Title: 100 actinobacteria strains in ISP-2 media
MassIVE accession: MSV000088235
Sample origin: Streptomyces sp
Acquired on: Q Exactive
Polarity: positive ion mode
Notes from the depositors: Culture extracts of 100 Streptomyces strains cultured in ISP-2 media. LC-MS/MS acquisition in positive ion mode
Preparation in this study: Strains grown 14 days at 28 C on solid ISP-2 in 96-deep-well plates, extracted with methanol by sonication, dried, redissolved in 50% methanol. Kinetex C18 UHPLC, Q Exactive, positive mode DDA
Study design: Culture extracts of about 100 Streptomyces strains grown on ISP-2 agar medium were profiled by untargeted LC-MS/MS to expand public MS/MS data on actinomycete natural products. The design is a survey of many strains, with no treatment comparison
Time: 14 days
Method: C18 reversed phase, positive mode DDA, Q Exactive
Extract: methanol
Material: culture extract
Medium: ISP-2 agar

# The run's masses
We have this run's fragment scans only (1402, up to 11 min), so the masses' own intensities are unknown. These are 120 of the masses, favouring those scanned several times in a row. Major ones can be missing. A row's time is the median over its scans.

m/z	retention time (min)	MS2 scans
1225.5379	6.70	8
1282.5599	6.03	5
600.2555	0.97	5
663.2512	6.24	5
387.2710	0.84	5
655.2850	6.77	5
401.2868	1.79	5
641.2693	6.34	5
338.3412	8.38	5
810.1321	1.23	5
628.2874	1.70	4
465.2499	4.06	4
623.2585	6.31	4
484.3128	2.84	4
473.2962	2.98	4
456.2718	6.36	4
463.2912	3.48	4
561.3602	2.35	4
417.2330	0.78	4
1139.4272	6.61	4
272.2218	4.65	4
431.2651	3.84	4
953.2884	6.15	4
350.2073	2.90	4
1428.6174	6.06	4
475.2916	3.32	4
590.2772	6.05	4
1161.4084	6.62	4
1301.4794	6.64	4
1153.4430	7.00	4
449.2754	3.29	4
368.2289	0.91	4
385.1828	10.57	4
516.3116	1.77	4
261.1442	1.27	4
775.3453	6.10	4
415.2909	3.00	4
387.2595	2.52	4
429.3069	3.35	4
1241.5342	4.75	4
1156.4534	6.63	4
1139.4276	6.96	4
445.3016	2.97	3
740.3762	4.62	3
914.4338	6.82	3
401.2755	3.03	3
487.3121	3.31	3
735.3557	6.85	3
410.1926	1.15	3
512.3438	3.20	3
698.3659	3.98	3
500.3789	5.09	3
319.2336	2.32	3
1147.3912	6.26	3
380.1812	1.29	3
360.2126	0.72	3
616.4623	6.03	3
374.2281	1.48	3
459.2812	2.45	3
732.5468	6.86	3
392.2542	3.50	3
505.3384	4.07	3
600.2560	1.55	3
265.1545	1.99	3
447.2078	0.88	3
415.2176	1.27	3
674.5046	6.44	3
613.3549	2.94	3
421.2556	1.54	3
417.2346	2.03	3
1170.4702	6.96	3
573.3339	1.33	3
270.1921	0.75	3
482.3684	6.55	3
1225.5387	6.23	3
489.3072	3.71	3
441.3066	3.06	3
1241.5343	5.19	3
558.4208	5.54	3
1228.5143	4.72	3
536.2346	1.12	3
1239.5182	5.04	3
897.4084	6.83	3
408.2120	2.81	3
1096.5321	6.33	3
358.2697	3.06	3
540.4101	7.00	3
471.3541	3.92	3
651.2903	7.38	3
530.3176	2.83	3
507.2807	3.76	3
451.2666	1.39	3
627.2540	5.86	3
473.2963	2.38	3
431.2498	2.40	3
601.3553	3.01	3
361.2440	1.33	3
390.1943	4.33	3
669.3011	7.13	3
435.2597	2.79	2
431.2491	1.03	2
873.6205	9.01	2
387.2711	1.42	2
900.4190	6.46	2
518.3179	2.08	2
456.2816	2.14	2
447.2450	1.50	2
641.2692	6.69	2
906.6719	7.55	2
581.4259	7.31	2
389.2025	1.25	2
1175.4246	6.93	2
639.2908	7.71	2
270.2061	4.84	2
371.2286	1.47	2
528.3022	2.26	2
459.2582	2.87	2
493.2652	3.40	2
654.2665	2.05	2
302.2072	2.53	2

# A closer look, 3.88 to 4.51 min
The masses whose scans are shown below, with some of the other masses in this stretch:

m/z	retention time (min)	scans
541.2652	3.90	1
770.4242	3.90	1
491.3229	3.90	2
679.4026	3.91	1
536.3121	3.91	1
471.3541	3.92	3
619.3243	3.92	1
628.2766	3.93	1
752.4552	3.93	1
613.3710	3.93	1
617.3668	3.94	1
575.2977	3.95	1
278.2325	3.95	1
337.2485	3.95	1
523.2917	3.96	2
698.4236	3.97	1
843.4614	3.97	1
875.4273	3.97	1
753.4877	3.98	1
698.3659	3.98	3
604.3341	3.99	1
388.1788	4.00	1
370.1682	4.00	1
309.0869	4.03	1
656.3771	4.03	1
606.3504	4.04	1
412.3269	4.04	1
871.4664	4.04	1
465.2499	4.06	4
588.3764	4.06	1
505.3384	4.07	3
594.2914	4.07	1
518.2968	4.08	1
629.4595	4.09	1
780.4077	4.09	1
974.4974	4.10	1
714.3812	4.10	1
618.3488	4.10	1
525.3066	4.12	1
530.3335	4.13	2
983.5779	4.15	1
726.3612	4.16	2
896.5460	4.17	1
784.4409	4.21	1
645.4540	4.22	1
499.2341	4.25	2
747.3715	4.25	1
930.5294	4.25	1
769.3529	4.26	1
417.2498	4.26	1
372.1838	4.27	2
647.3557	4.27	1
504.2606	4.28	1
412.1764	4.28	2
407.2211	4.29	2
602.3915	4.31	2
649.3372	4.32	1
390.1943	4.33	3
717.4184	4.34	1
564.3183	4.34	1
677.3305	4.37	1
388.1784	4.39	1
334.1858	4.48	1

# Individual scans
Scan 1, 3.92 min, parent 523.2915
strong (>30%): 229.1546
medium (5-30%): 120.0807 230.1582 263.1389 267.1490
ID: Composition C29H39N4O5+; not identified further. (p = 0.99).
Assigned peaks:
  m/z 120.0807 C8H10N+
  m/z 229.1546 C11H21N2O3+
  m/z 263.1389 C14H19N2O3+
  m/z 267.1490 C17H19N2O+

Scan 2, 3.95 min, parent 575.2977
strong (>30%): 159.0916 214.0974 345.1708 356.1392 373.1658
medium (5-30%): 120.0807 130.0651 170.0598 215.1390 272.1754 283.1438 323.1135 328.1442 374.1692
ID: C31H39N6O5+; most likely C31H38N6O5 as [M+H]+. No structure assigned. (p = 1.00). Class: Polypeptides.
Assigned peaks:
  m/z 120.0807 C8H10N+
  m/z 130.0651 C9H8N+
  m/z 159.0916 C10H11N2+
  m/z 170.0598 C11H8NO+
  m/z 214.0974 C12H12N3O+
  m/z 215.1390 C10H19N2O3+
  m/z 272.1754 C16H22N3O+
  m/z 283.1438 C17H19N2O2+
  m/z 323.1135 C17H15N4O3+
  m/z 328.1442 C21H18N3O+
  m/z 356.1392 C22H18N3O2+
  m/z 373.1658 C22H21N4O2+

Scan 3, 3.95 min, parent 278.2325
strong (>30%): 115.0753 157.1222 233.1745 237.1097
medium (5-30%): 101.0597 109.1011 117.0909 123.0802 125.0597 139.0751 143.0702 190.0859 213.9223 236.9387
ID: Tentative formulas, best first: C14H32NO4+, score 0.11. Losses from the precursor: C2H7N to 233.1745.

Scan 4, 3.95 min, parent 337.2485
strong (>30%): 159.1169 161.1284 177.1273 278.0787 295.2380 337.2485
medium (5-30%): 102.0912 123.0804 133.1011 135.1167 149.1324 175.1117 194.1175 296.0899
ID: Tentative composition C19H33N2O3+. (p = 0.72).
Assigned peaks:
  m/z 102.0912 C5H12NO+
  m/z 123.0804 C8H11O+
  m/z 133.1011 C10H13+
  m/z 135.1167 C10H15+
  m/z 149.1324 C11H17+ (loss of C8H16N2O3)
  m/z 159.1169 C12H15+ (loss of C7H18N2O3)
  m/z 161.1284 C7H17N2O2+ (loss of C12H16O)
  m/z 175.1117 C12H15O+ (loss of C7H18N2O2)
  m/z 177.1273 C12H17O+ (loss of C7H16N2O2)
  m/z 194.1175 C11H16NO2+ (loss of C8H17NO)
  m/z 295.2380 C17H31N2O2+ (loss of C2H2O)
  m/z 337.2485 C19H33N2O3+ precursor

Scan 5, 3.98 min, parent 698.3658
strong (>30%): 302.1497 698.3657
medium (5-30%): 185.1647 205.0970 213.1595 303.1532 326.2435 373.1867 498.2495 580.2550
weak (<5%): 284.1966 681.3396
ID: Tentative formulas, best first: C38H56N3O5S2+, score 0.09.

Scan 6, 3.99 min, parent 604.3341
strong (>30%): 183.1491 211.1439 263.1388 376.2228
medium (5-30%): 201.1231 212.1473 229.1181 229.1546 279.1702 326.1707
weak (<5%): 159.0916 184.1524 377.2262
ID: Tentative composition C30H46N5O8+. (p = 0.81).
Assigned peaks:
  m/z 159.0916 C10H11N2+
  m/z 183.1491 C10H19N2O+
  m/z 201.1231 C9H17N2O3+
  m/z 211.1439 C11H19N2O2+
  m/z 229.1181 C10H17N2O4+
  m/z 229.1546 C11H21N2O3+
  m/z 263.1388 C14H19N2O3+
  m/z 279.1702 C15H23N2O3+
  m/z 326.1707 C15H24N3O5+
  m/z 376.2228 C20H30N3O4+
Candidates for C30H45N5O8 [M+H]+, with the chance of each:
  CC(C)CC(N)C(=O)N1CCCC1C(=O)NC(CC(=O)O)C(=O)NC(CC(C)C)C(=O)NC(Cc1ccccc1)C(=O)O 0.05
  CCC1C(=O)NC(CCC(=O)O)C(=O)NC(Cc2ccccc2)C(=O)OC(CC(C)C)C(=O)NC(CCCN)C(=O)N1C (in silico) 0.03
  CC(C)CC(NC(=O)C1CCCN1C(=O)C(N)CCC(=O)O)C(=O)NC(Cc1ccccc1)C(=O)NC(C(=O)O)C(C)C 0.03
  other 0.89

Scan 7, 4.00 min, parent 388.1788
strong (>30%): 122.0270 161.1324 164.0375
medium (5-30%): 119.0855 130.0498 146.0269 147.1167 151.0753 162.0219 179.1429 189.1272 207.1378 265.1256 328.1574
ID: C18H30NO6S+; most likely C18H29NO6S as [M+H]+. No structure assigned. (p = 0.98). Class: Carboxylic acids and derivatives.
Assigned peaks:
  m/z 119.0855 C9H11+
  m/z 122.0270 C3H8NO2S+
  m/z 130.0498 C5H8NO3+
  m/z 146.0269 C5H8NO2S+
  m/z 147.1167 C11H15+
  m/z 151.0753 C9H11O2+
  m/z 161.1324 C12H17+
  m/z 162.0219 C5H8NO3S+
  m/z 164.0375 C5H10NO3S+
  m/z 179.1429 C12H19O+
  m/z 189.1272 C13H17O+ (loss of C5H13NO5S)
  m/z 207.1378 C13H19O2+ (loss of C5H11NO4S)
  m/z 265.1256 C15H21O2S+ (loss of C3H9NO4)
  m/z 328.1574 C16H26NO4S+ (loss of C2H4O2)

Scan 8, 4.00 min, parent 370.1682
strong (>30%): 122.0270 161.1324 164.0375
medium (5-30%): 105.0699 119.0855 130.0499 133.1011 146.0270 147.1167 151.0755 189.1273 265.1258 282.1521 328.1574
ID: Comes out with scan 7, and the two masses fit one molecule, C18H29NO6S, as [M+H]+ there and [M+H-H2O]+ here. That would make the ion C18H28NO5S+.
Assigned peaks:
  m/z 105.0699 C8H9+
  m/z 119.0855 C9H11+
  m/z 122.0270 C3H8NO2S+
  m/z 130.0499 C5H8NO3+
  m/z 133.1011 C10H13+
  m/z 146.0270 C5H8NO2S+
  m/z 147.1167 C11H15+
  m/z 151.0755 C9H11O2+
  m/z 161.1324 C12H17+
  m/z 164.0375 C5H10NO3S+
  m/z 189.1273 C13H17O+ (loss of C5H11NO4S)
  m/z 265.1258 C15H21O2S+ (loss of C3H7NO3)
  m/z 282.1521 C15H24NO2S+ (loss of C3H4O3)
  m/z 328.1574 C16H26NO4S+ (loss of C2H2O)

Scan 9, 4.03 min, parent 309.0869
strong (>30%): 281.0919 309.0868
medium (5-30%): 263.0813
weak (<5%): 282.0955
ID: [M+H]+ of C17H12N2O4, probably Flazin, O=C(O)c1cc2c([nH]c3ccccc32)c(-c2ccc(CO)o2)n1. (p = 0.76).
Assigned peaks:
  m/z 263.0813 C16H11N2O2+ (loss of CH2O2)
  m/z 281.0919 C16H13N2O3+ (loss of CO)
  m/z 309.0868 C17H13N2O4+ precursor
Candidates for C17H12N2O4 [M+H]+, with the chance of each:
  Flazin, O=C(O)c1cc2c([nH]c3ccccc32)c(-c2ccc(CO)o2)n1 0.76
  other 0.24

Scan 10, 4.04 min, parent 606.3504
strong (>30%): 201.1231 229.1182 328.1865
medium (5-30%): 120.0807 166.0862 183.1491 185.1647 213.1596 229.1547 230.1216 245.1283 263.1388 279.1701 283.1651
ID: Tentative composition C30H48N5O8+. (p = 0.79).
Assigned peaks:
  m/z 120.0807 C8H10N+
  m/z 166.0862 C9H12NO2+
  m/z 183.1491 C10H19N2O+
  m/z 185.1647 C10H21N2O+
  m/z 201.1231 C9H17N2O3+
  m/z 213.1596 C11H21N2O2+
  m/z 229.1182 C10H17N2O4+
  m/z 229.1547 C11H21N2O3+
  m/z 245.1283 C14H17N2O2+
  m/z 263.1388 C14H19N2O3+
  m/z 279.1701 C15H23N2O3+
  m/z 283.1651 C14H23N2O4+
  m/z 328.1865 C15H26N3O5+

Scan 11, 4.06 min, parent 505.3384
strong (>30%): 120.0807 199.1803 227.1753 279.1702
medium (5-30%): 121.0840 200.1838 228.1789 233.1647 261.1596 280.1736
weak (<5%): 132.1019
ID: C27H45N4O5+; most likely C27H44N4O5 as [M+H]+. No structure assigned. (p = 1.00).
Assigned peaks:
  m/z 120.0807 C8H10N+
  m/z 132.1019 C6H14NO2+
  m/z 199.1803 C11H23N2O+
  m/z 227.1753 C12H23N2O2+
  m/z 233.1647 C14H21N2O+
  m/z 261.1596 C15H21N2O2+
  m/z 279.1702 C15H23N2O3+

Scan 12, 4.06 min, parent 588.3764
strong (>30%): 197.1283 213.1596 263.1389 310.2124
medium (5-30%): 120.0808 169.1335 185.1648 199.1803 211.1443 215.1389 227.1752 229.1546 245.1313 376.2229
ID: Tentative composition C31H50N5O6+. (p = 0.59).
Assigned peaks:
  m/z 120.0808 C8H10N+
  m/z 169.1335 C9H17N2O+
  m/z 185.1648 C10H21N2O+
  m/z 197.1283 C10H17N2O2+
  m/z 199.1803 C11H23N2O+
  m/z 211.1443 C11H19N2O2+
  m/z 213.1596 C11H21N2O2+
  m/z 215.1389 C10H19N2O3+
  m/z 227.1752 C12H23N2O2+
  m/z 229.1546 C11H21N2O3+
  m/z 245.1313 C19H17+
  m/z 263.1389 C14H19N2O3+
  m/z 310.2124 C16H28N3O3+
  m/z 376.2229 C20H30N3O4+

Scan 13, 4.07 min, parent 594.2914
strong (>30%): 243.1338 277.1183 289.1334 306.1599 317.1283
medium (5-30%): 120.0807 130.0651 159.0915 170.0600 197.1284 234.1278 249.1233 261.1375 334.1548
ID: Composition C31H40N5O7+; not identified further. (p = 0.99). Class: Polypeptides.
Assigned peaks:
  m/z 120.0807 C8H10N+
  m/z 130.0651 C9H8N+
  m/z 159.0915 C10H11N2+
  m/z 170.0600 C11H8NO+
  m/z 197.1284 C10H17N2O2+
  m/z 234.1278 C17H16N+
  m/z 243.1338 C11H19N2O4+
  m/z 249.1233 C13H17N2O3+
  m/z 261.1375 C18H17N2+
  m/z 277.1183 C14H17N2O4+
  m/z 289.1334 C19H17N2O+
  m/z 306.1599 C19H20N3O+
  m/z 317.1283 C20H17N2O2+
  m/z 334.1548 C20H20N3O2+

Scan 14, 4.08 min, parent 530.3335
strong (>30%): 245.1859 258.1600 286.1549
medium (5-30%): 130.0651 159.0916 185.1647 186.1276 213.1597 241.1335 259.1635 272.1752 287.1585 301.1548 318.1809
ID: C28H44N5O5+; most likely C28H43N5O5 as [M+H]+. No structure assigned. (p = 1.00).
Assigned peaks:
  m/z 130.0651 C9H8N+
  m/z 159.0916 C10H11N2+
  m/z 185.1647 C10H21N2O+
  m/z 186.1276 C13H16N+
  m/z 213.1597 C11H21N2O2+
  m/z 241.1335 C15H17N2O+
  m/z 245.1859 C12H25N2O3+
  m/z 258.1600 C15H20N3O+
  m/z 272.1752 C16H22N3O+
  m/z 286.1549 C16H20N3O2+
  m/z 301.1548 C17H21N2O3+
  m/z 318.1809 C17H24N3O3+

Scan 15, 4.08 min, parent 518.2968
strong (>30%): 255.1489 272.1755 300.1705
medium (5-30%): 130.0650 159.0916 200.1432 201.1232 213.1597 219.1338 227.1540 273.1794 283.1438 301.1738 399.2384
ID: C26H40N5O6+; most likely C26H39N5O6 as [M+H]+. No structure assigned. (p = 1.00).
Assigned peaks:
  m/z 130.0650 C9H8N+
  m/z 159.0916 C10H11N2+
  m/z 200.1432 C14H18N+
  m/z 201.1232 C9H17N2O3+
  m/z 213.1597 C11H21N2O2+
  m/z 219.1338 C9H19N2O4+
  m/z 227.1540 C15H19N2+
  m/z 255.1489 C16H19N2O+
  m/z 272.1755 C16H22N3O+
  m/z 283.1438 C17H19N2O2+
  m/z 300.1705 C17H22N3O2+
  m/z 399.2384 C22H31N4O3+ (loss of C4H9NO3)

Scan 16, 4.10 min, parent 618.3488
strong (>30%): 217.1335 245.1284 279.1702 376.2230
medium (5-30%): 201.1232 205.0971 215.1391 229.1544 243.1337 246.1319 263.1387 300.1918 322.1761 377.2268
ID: Tentative composition C31H48N5O8+. (p = 0.67).
Assigned peaks:
  m/z 201.1232 C9H17N2O3+
  m/z 205.0971 C11H13N2O2+
  m/z 215.1391 C10H19N2O3+
  m/z 217.1335 C13H17N2O+
  m/z 229.1544 C11H21N2O3+
  m/z 243.1337 C11H19N2O4+
  m/z 245.1284 C14H17N2O2+
  m/z 263.1387 C14H19N2O3+
  m/z 279.1702 C15H23N2O3+
  m/z 300.1918 C14H26N3O4+
  m/z 322.1761 C16H24N3O4+
  m/z 376.2230 C20H30N3O4+

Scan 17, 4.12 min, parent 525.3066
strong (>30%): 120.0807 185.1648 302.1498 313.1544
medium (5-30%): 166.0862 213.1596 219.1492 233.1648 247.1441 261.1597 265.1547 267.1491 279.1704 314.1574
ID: C29H41N4O5+; most likely C29H40N4O5 as [M+H]+. No structure assigned. (p = 1.00).
Assigned peaks:
  m/z 120.0807 C8H10N+
  m/z 166.0862 C9H12NO2+
  m/z 185.1648 C10H21N2O+
  m/z 213.1596 C11H21N2O2+
  m/z 219.1492 C13H19N2O+
  m/z 233.1648 C14H21N2O+
  m/z 247.1441 C14H19N2O2+
  m/z 261.1597 C15H21N2O2+
  m/z 265.1547 C14H21N2O3+
  m/z 267.1491 C17H19N2O+
  m/z 279.1704 C15H23N2O3+
  m/z 302.1498 C16H20N3O3+
  m/z 313.1544 C18H21N2O3+
Candidates for C29H40N4O5 [M+H]+, with the chance of each:
  CC(C)CC(N)C(=O)NC(C(=O)NC(Cc1ccccc1)C(=O)NC(Cc1ccccc1)C(=O)O)C(C)C (in silico) 0.07
  CC(C)CC(NC(=O)C(N)C(C)C)C(=O)NC(Cc1ccccc1)C(=O)NC(Cc1ccccc1)C(=O)O (in silico) 0.03
  CCC(C)C(N)C(=O)NC(C(=O)NC(Cc1ccccc1)C(=O)NC(Cc1ccccc1)C(=O)O)C(C)C (in silico) 0.03
  other 0.87

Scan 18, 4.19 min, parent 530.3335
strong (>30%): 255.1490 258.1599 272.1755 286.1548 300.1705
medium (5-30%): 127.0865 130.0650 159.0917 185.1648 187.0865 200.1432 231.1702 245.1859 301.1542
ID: C28H44N5O5+; most likely C28H43N5O5 as [M+H]+. No structure assigned. (p = 0.99).
Assigned peaks:
  m/z 127.0865 C6H11N2O+
  m/z 130.0650 C9H8N+
  m/z 159.0917 C10H11N2+
  m/z 185.1648 C10H21N2O+
  m/z 187.0865 C11H11N2O+
  m/z 200.1432 C14H18N+
  m/z 231.1702 C11H23N2O3+
  m/z 245.1859 C12H25N2O3+
  m/z 255.1490 C16H19N2O+
  m/z 258.1599 C15H20N3O+
  m/z 272.1755 C16H22N3O+
  m/z 286.1548 C16H20N3O2+
  m/z 300.1705 C17H22N3O2+
  m/z 301.1542 C17H21N2O3+

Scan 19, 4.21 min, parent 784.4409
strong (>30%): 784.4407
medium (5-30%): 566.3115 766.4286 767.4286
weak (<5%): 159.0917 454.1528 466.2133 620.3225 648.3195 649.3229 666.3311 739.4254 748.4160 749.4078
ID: Losses from the precursor: H2O to 766.4286. Fragments with one fitting formula: 159.0917 C10H11N2+.

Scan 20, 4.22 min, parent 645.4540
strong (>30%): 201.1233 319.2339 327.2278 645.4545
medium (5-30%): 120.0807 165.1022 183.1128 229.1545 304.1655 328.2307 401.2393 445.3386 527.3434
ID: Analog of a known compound (CCCCCCCCCCCCCC(=O)N(O)CCCCCNC(=O)CCC(=O)N(O)CCCCCNC(=O)CCC(=O)N(O)CCCCCN); mass difference -84.0939, -C6H12. Ion C31H61N6O8+, neutral C31H60N6O8. Most simply C6H12 fewer (shorter chain), position undetermined. The scaffold is a hypothesis.
Assigned peaks:
  m/z 165.1022 C9H13N2O+
  m/z 183.1128 C9H15N2O2+
  m/z 201.1233 C9H17N2O3+
  m/z 401.2393 C18H33N4O6+
  m/z 527.3434 C26H47N4O7+ (loss of C5H14N2O)
  m/z 645.4545 C31H61N6O8+ precursor

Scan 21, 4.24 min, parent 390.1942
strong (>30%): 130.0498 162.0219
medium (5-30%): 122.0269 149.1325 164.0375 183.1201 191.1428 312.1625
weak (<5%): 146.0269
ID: C18H32NO6S+; most likely C18H31NO6S as [M+H]+. No structure assigned. (p = 0.95). Class: Carboxylic acids and derivatives.
Assigned peaks:
  m/z 122.0269 C3H8NO2S+
  m/z 130.0498 C5H8NO3+
  m/z 146.0269 C5H8NO2S+
  m/z 149.1325 C11H17+
  m/z 162.0219 C5H8NO3S+
  m/z 164.0375 C5H10NO3S+
  m/z 183.1201 C11H19S+
  m/z 191.1428 C13H19O+ (loss of C5H13NO5S)
  m/z 312.1625 C16H26NO3S+ (loss of C2H6O3)

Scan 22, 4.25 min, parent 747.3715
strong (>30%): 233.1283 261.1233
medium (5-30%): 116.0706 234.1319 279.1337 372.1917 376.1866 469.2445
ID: C39H51N6O9+; most likely C39H50N6O9 as [M+H]+. No structure assigned. (p = 0.96).
Assigned peaks:
  m/z 116.0706 C5H10NO2+
  m/z 233.1283 C13H17N2O2+
  m/z 261.1233 C14H17N2O3+
  m/z 372.1917 C20H26N3O4+
  m/z 376.1866 C19H26N3O5+

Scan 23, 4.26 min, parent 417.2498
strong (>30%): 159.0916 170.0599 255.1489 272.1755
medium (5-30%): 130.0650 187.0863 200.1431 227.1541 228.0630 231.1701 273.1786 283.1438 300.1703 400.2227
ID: C22H33N4O4+; most likely C22H32N4O4 as [M+H]+. No structure assigned. (p = 1.00).
Assigned peaks:
  m/z 130.0650 C9H8N+
  m/z 159.0916 C10H11N2+
  m/z 170.0599 C11H8NO+
  m/z 187.0863 C11H11N2O+
  m/z 200.1431 C14H18N+
  m/z 227.1541 C15H19N2+ (loss of C7H14N2O4)
  m/z 231.1701 C11H23N2O3+ (loss of C11H10N2O)
  m/z 255.1489 C16H19N2O+ (loss of C6H14N2O3)
  m/z 272.1755 C16H22N3O+ (loss of C6H11NO3)
  m/z 283.1438 C17H19N2O2+ (loss of C5H14N2O2)
  m/z 300.1703 C17H22N3O2+ (loss of C5H11NO2)
  m/z 400.2227 C22H30N3O4+ (loss of NH3)

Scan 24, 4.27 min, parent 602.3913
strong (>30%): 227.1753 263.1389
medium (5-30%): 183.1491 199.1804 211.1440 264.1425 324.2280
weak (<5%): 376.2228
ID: C32H52N5O6+; most likely C32H51N5O6 as [M+H]+. No structure assigned. (p = 0.91).
Assigned peaks:
  m/z 183.1491 C10H19N2O+
  m/z 199.1804 C11H23N2O+
  m/z 211.1440 C11H19N2O2+
  m/z 227.1753 C12H23N2O2+
  m/z 263.1389 C14H19N2O3+
  m/z 324.2280 C17H30N3O3+
  m/z 376.2228 C20H30N3O4+
Candidates for C32H51N5O6 [M+H]+, with the chance of each:
  CCC(C)C(N)C(=O)NC(C(=O)NC(C(=O)N1CCCC1C(=O)NC(Cc1ccccc1)C(=O)O)C(C)CC)C(C)CC (in silico) 0.11
  other 0.89

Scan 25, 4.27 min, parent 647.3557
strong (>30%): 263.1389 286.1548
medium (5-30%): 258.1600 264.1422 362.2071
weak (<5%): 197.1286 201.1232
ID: Tentative composition C35H47N6O6+. (p = 0.57).
Assigned peaks:
  m/z 197.1286 C10H17N2O2+
  m/z 201.1232 C9H17N2O3+
  m/z 258.1600 C15H20N3O+
  m/z 263.1389 C14H19N2O3+
  m/z 286.1548 C16H20N3O2+
  m/z 362.2071 C19H28N3O4+

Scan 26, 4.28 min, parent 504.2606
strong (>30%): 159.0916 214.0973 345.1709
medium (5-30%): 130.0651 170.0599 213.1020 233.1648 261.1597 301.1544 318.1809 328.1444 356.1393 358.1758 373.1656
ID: Tentatively CC(C)CC(NC(=O)C(Cc1c[nH]c2ccccc12)NC(=O)C(N)Cc1c[nH]c2ccccc12)C(=O)O or a related isomer (C28H33N5O4, [M+H]+). (p = 0.52).
Assigned peaks:
  m/z 130.0651 C9H8N+
  m/z 159.0916 C10H11N2+
  m/z 170.0599 C11H8NO+
  m/z 213.1020 C13H13N2O+
  m/z 214.0973 C12H12N3O+
  m/z 233.1648 C14H21N2O+
  m/z 261.1597 C15H21N2O2+
  m/z 301.1544 C17H21N2O3+
  m/z 318.1809 C17H24N3O3+ (loss of C11H10N2O)
  m/z 328.1444 C21H18N3O+ (loss of C7H16N2O3)
  m/z 345.1709 C21H21N4O+ (loss of C7H13NO3)
  m/z 356.1393 C22H18N3O2+ (loss of C6H16N2O2)
  m/z 358.1758 C19H24N3O4+ (loss of C9H10N2)
  m/z 373.1656 C22H21N4O2+ (loss of C6H13NO2)
Candidates for C28H33N5O4 [M+H]+, with the chance of each:
  CC(C)CC(NC(=O)C(Cc1c[nH]c2ccccc12)NC(=O)C(N)Cc1c[nH]c2ccccc12)C(=O)O 0.32
  CCC(C)C(NC(=O)C(Cc1c[nH]c2ccccc12)NC(=O)C(N)Cc1c[nH]c2ccccc12)C(=O)O 0.15
  other 0.53

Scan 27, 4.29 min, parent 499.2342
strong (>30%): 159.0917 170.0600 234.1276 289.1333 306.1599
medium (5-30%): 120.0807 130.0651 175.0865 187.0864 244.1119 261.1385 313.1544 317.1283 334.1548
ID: C29H31N4O4+; most likely C29H30N4O4 as [M+H]+. No structure assigned. (p = 0.98).
Assigned peaks:
  m/z 120.0807 C8H10N+
  m/z 130.0651 C9H8N+
  m/z 159.0917 C10H11N2+
  m/z 170.0600 C11H8NO+
  m/z 175.0865 C10H11N2O+
  m/z 187.0864 C11H11N2O+
  m/z 234.1276 C17H16N+
  m/z 244.1119 C18H14N+
  m/z 261.1385 C18H17N2+
  m/z 289.1333 C19H17N2O+
  m/z 306.1599 C19H20N3O+ (loss of C10H11NO3)
  m/z 313.1544 C18H21N2O3+ (loss of C11H10N2O)
  m/z 317.1283 C20H17N2O2+ (loss of C9H14N2O2)
  m/z 334.1548 C20H20N3O2+ (loss of C9H11NO2)
Candidates for C29H30N4O4 [M+H]+, with the chance of each:
  NC(Cc1c[nH]c2ccccc12)C(=O)NC(Cc1ccccc1)C(=O)NC(Cc1ccccc1)C(=O)O 0.50
  other 0.50

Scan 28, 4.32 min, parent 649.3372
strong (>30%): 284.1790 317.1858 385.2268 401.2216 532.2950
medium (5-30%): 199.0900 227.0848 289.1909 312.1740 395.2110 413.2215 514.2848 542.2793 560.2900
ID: Not annotated.

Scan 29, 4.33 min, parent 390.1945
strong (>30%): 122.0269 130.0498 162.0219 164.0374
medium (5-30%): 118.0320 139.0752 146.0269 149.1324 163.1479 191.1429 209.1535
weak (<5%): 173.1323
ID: C18H32NO6S+; most likely C18H31NO6S as [M+H]+. No structure assigned. (p = 0.96). Class: Carboxylic acids and derivatives.
Assigned peaks:
  m/z 118.0320 C4H8NOS+
  m/z 122.0269 C3H8NO2S+
  m/z 130.0498 C5H8NO3+
  m/z 139.0752 C8H11O2+
  m/z 146.0269 C5H8NO2S+
  m/z 149.1324 C11H17+
  m/z 162.0219 C5H8NO3S+
  m/z 163.1479 C12H19+
  m/z 164.0374 C5H10NO3S+
  m/z 173.1323 C13H17+
  m/z 191.1429 C13H19O+ (loss of C5H13NO5S)
  m/z 209.1535 C13H21O2+ (loss of C5H11NO4S)

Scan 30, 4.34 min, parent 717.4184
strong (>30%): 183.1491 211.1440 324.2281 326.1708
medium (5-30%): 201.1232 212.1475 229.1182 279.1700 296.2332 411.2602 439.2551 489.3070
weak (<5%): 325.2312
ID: Tentative composition C36H57N6O9+. (p = 0.54).
Assigned peaks:
  m/z 183.1491 C10H19N2O+
  m/z 201.1232 C9H17N2O3+
  m/z 211.1440 C11H19N2O2+
  m/z 229.1182 C10H17N2O4+
  m/z 279.1700 C15H23N2O3+
  m/z 296.2332 C16H30N3O2+
  m/z 324.2281 C17H30N3O3+
  m/z 326.1708 C15H24N3O5+
  m/z 439.2551 C21H35N4O6+

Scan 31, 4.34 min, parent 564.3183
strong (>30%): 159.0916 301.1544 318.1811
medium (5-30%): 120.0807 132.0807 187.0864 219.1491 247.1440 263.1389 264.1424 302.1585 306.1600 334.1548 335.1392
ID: C31H42N5O5+; most likely C31H41N5O5 as [M+H]+. No structure assigned. (p = 0.96). Class: Polypeptides.
Assigned peaks:
  m/z 120.0807 C8H10N+
  m/z 132.0807 C9H10N+
  m/z 159.0916 C10H11N2+
  m/z 187.0864 C11H11N2O+
  m/z 219.1491 C13H19N2O+
  m/z 247.1440 C14H19N2O2+
  m/z 263.1389 C14H19N2O3+
  m/z 301.1544 C17H21N2O3+
  m/z 306.1600 C19H20N3O+
  m/z 318.1811 C17H24N3O3+
  m/z 334.1548 C20H20N3O2+
  m/z 335.1392 C20H19N2O3+
Candidates for C31H41N5O5 [M+H]+, with the chance of each:
  CC(C)CC(NC(=O)C(Cc1c[nH]c2ccccc12)NC(=O)C(Cc1ccccc1)NC(=O)C(N)C(C)C)C(=O)O (in silico) 0.04
  CCC(C)C(NC(=O)C(Cc1c[nH]c2ccccc12)NC(=O)C(Cc1ccccc1)NC(=O)C(N)C(C)C)C(=O)O (in silico) 0.03
  CCC(C)C(NC(=O)C(Cc1c[nH]c2ccccc12)NC(=O)C(NC(=O)C(N)Cc1ccccc1)C(C)C)C(=O)O (in silico) 0.03
  other 0.90

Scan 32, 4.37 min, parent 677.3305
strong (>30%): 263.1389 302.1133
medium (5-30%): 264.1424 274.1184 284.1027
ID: Tentative composition C32H49N6O8S+. A better scan would help confirm this. (p = 0.67).
Assigned peaks:
  m/z 263.1389 C14H19N2O3+

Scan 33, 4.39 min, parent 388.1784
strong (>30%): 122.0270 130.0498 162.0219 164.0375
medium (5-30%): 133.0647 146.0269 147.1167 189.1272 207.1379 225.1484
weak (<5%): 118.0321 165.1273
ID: Composition C18H30NO6S+; not identified further. (p = 1.00).
Assigned peaks:
  m/z 118.0321 C4H8NOS+
  m/z 122.0270 C3H8NO2S+
  m/z 130.0498 C5H8NO3+
  m/z 133.0647 C9H9O+
  m/z 146.0269 C5H8NO2S+
  m/z 147.1167 C11H15+
  m/z 162.0219 C5H8NO3S+
  m/z 164.0375 C5H10NO3S+
  m/z 165.1273 C11H17O+
  m/z 189.1272 C13H17O+ (loss of C5H13NO5S)
  m/z 207.1379 C13H19O2+ (loss of C5H11NO4S)
  m/z 225.1484 C13H21O3+ (loss of C5H9NO3S)

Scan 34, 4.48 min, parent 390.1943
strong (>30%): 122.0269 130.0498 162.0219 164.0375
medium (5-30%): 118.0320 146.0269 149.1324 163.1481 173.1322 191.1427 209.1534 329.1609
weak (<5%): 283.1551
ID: C18H32NO6S+; most likely C18H31NO6S as [M+H]+. No structure assigned. (p = 0.95). Class: Carboxylic acids and derivatives.
Assigned peaks:
  m/z 118.0320 C4H8NOS+
  m/z 122.0269 C3H8NO2S+
  m/z 130.0498 C5H8NO3+
  m/z 146.0269 C5H8NO2S+
  m/z 149.1324 C11H17+
  m/z 162.0219 C5H8NO3S+
  m/z 163.1481 C12H19+
  m/z 164.0375 C5H10NO3S+
  m/z 173.1322 C13H17+
  m/z 191.1427 C13H19O+ (loss of C5H13NO5S)
  m/z 209.1534 C13H21O2+ (loss of C5H11NO4S)
  m/z 283.1551 C15H23O5+ (loss of C3H9NOS)

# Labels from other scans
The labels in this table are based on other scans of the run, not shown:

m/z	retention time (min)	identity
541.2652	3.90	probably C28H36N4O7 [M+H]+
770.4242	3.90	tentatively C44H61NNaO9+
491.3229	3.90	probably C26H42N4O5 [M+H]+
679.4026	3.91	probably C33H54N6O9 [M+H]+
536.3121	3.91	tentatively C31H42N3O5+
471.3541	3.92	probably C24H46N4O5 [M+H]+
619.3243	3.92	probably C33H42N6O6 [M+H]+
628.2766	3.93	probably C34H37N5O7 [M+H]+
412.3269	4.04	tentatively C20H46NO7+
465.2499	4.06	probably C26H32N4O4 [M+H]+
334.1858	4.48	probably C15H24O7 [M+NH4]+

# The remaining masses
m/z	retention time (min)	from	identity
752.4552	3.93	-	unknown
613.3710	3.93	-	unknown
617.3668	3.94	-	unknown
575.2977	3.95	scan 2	probably C31H38N6O5 [M+H]+
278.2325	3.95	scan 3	unknown
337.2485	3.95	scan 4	tentatively C19H33N2O3+
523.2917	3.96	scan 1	C29H39N4O5+
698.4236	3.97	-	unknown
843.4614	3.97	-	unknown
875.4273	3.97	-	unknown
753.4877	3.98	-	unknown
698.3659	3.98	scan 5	unknown
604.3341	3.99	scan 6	tentatively C30H46N5O8+
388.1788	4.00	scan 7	probably C18H29NO6S [M+H]+
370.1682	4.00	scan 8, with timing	probably [M+H-H2O]+ of the molecule that gives 388.1788 (C18H29NO6S)
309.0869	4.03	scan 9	likely Flazin, C17H12N2O4 [M+H]+
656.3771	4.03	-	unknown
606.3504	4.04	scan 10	tentatively C30H48N5O8+
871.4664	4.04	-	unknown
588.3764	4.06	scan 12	tentatively C31H50N5O6+
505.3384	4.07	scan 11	probably C27H44N4O5 [M+H]+
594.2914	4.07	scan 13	C31H40N5O7+
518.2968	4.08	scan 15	probably C26H39N5O6 [M+H]+
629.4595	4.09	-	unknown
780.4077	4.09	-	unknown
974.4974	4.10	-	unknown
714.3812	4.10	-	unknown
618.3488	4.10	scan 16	tentatively C31H48N5O8+
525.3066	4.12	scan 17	probably C29H40N4O5 [M+H]+
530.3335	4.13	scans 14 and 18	probably C28H43N5O5 [M+H]+
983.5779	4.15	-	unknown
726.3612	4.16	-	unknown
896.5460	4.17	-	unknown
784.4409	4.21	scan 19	unknown
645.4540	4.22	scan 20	C31H61N6O8+
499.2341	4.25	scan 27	probably C29H30N4O4 [M+H]+
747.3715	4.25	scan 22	probably C39H50N6O9 [M+H]+
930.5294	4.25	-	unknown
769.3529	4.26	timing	probably [M+Na]+ of the molecule that gives 747.3715 (C39H50N6O9)
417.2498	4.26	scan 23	probably C22H32N4O4 [M+H]+
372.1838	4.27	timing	probably [M+H-H2O]+ of the molecule that gives 390.1943 (C18H31NO6S)
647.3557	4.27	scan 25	tentatively C35H47N6O6+
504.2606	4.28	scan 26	tentatively CC(C)CC(NC(=O)C(Cc1c[nH]c2ccccc12)NC(=O)C(N)Cc1c[nH]c2ccccc12)C(=O)O or an isomer, C28H33N5O4 [M+H]+
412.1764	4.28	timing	probably [M+Na]+ of the molecule that gives 390.1943 (C18H31NO6S)
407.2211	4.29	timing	probably [M+NH4]+ of the molecule that gives 390.1943 (C18H31NO6S)
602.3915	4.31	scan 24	probably C32H51N5O6 [M+H]+
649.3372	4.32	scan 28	unknown
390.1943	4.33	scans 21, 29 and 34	probably C18H31NO6S [M+H]+
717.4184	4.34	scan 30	tentatively C36H57N6O9+
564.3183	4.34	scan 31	probably C31H41N5O5 [M+H]+
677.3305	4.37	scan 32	tentatively C32H49N6O8S+
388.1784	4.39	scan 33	C18H30NO6S+

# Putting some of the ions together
- At 4.00 min, 2 masses probably come from one molecule, C18H29NO6S: 388.1788 [M+H]+ and 370.1682 [M+H-H2O]+.
- At 4.25 min, 2 masses probably come from one molecule, C39H50N6O9: 747.3715 [M+H]+ and 769.3529 [M+Na]+.
- At 4.33 min, 4 masses probably come from one molecule, C18H31NO6S: 390.1943 [M+H]+, 412.1764 [M+Na]+, 407.2211 [M+NH4]+ and 372.1838 [M+H-H2O]+.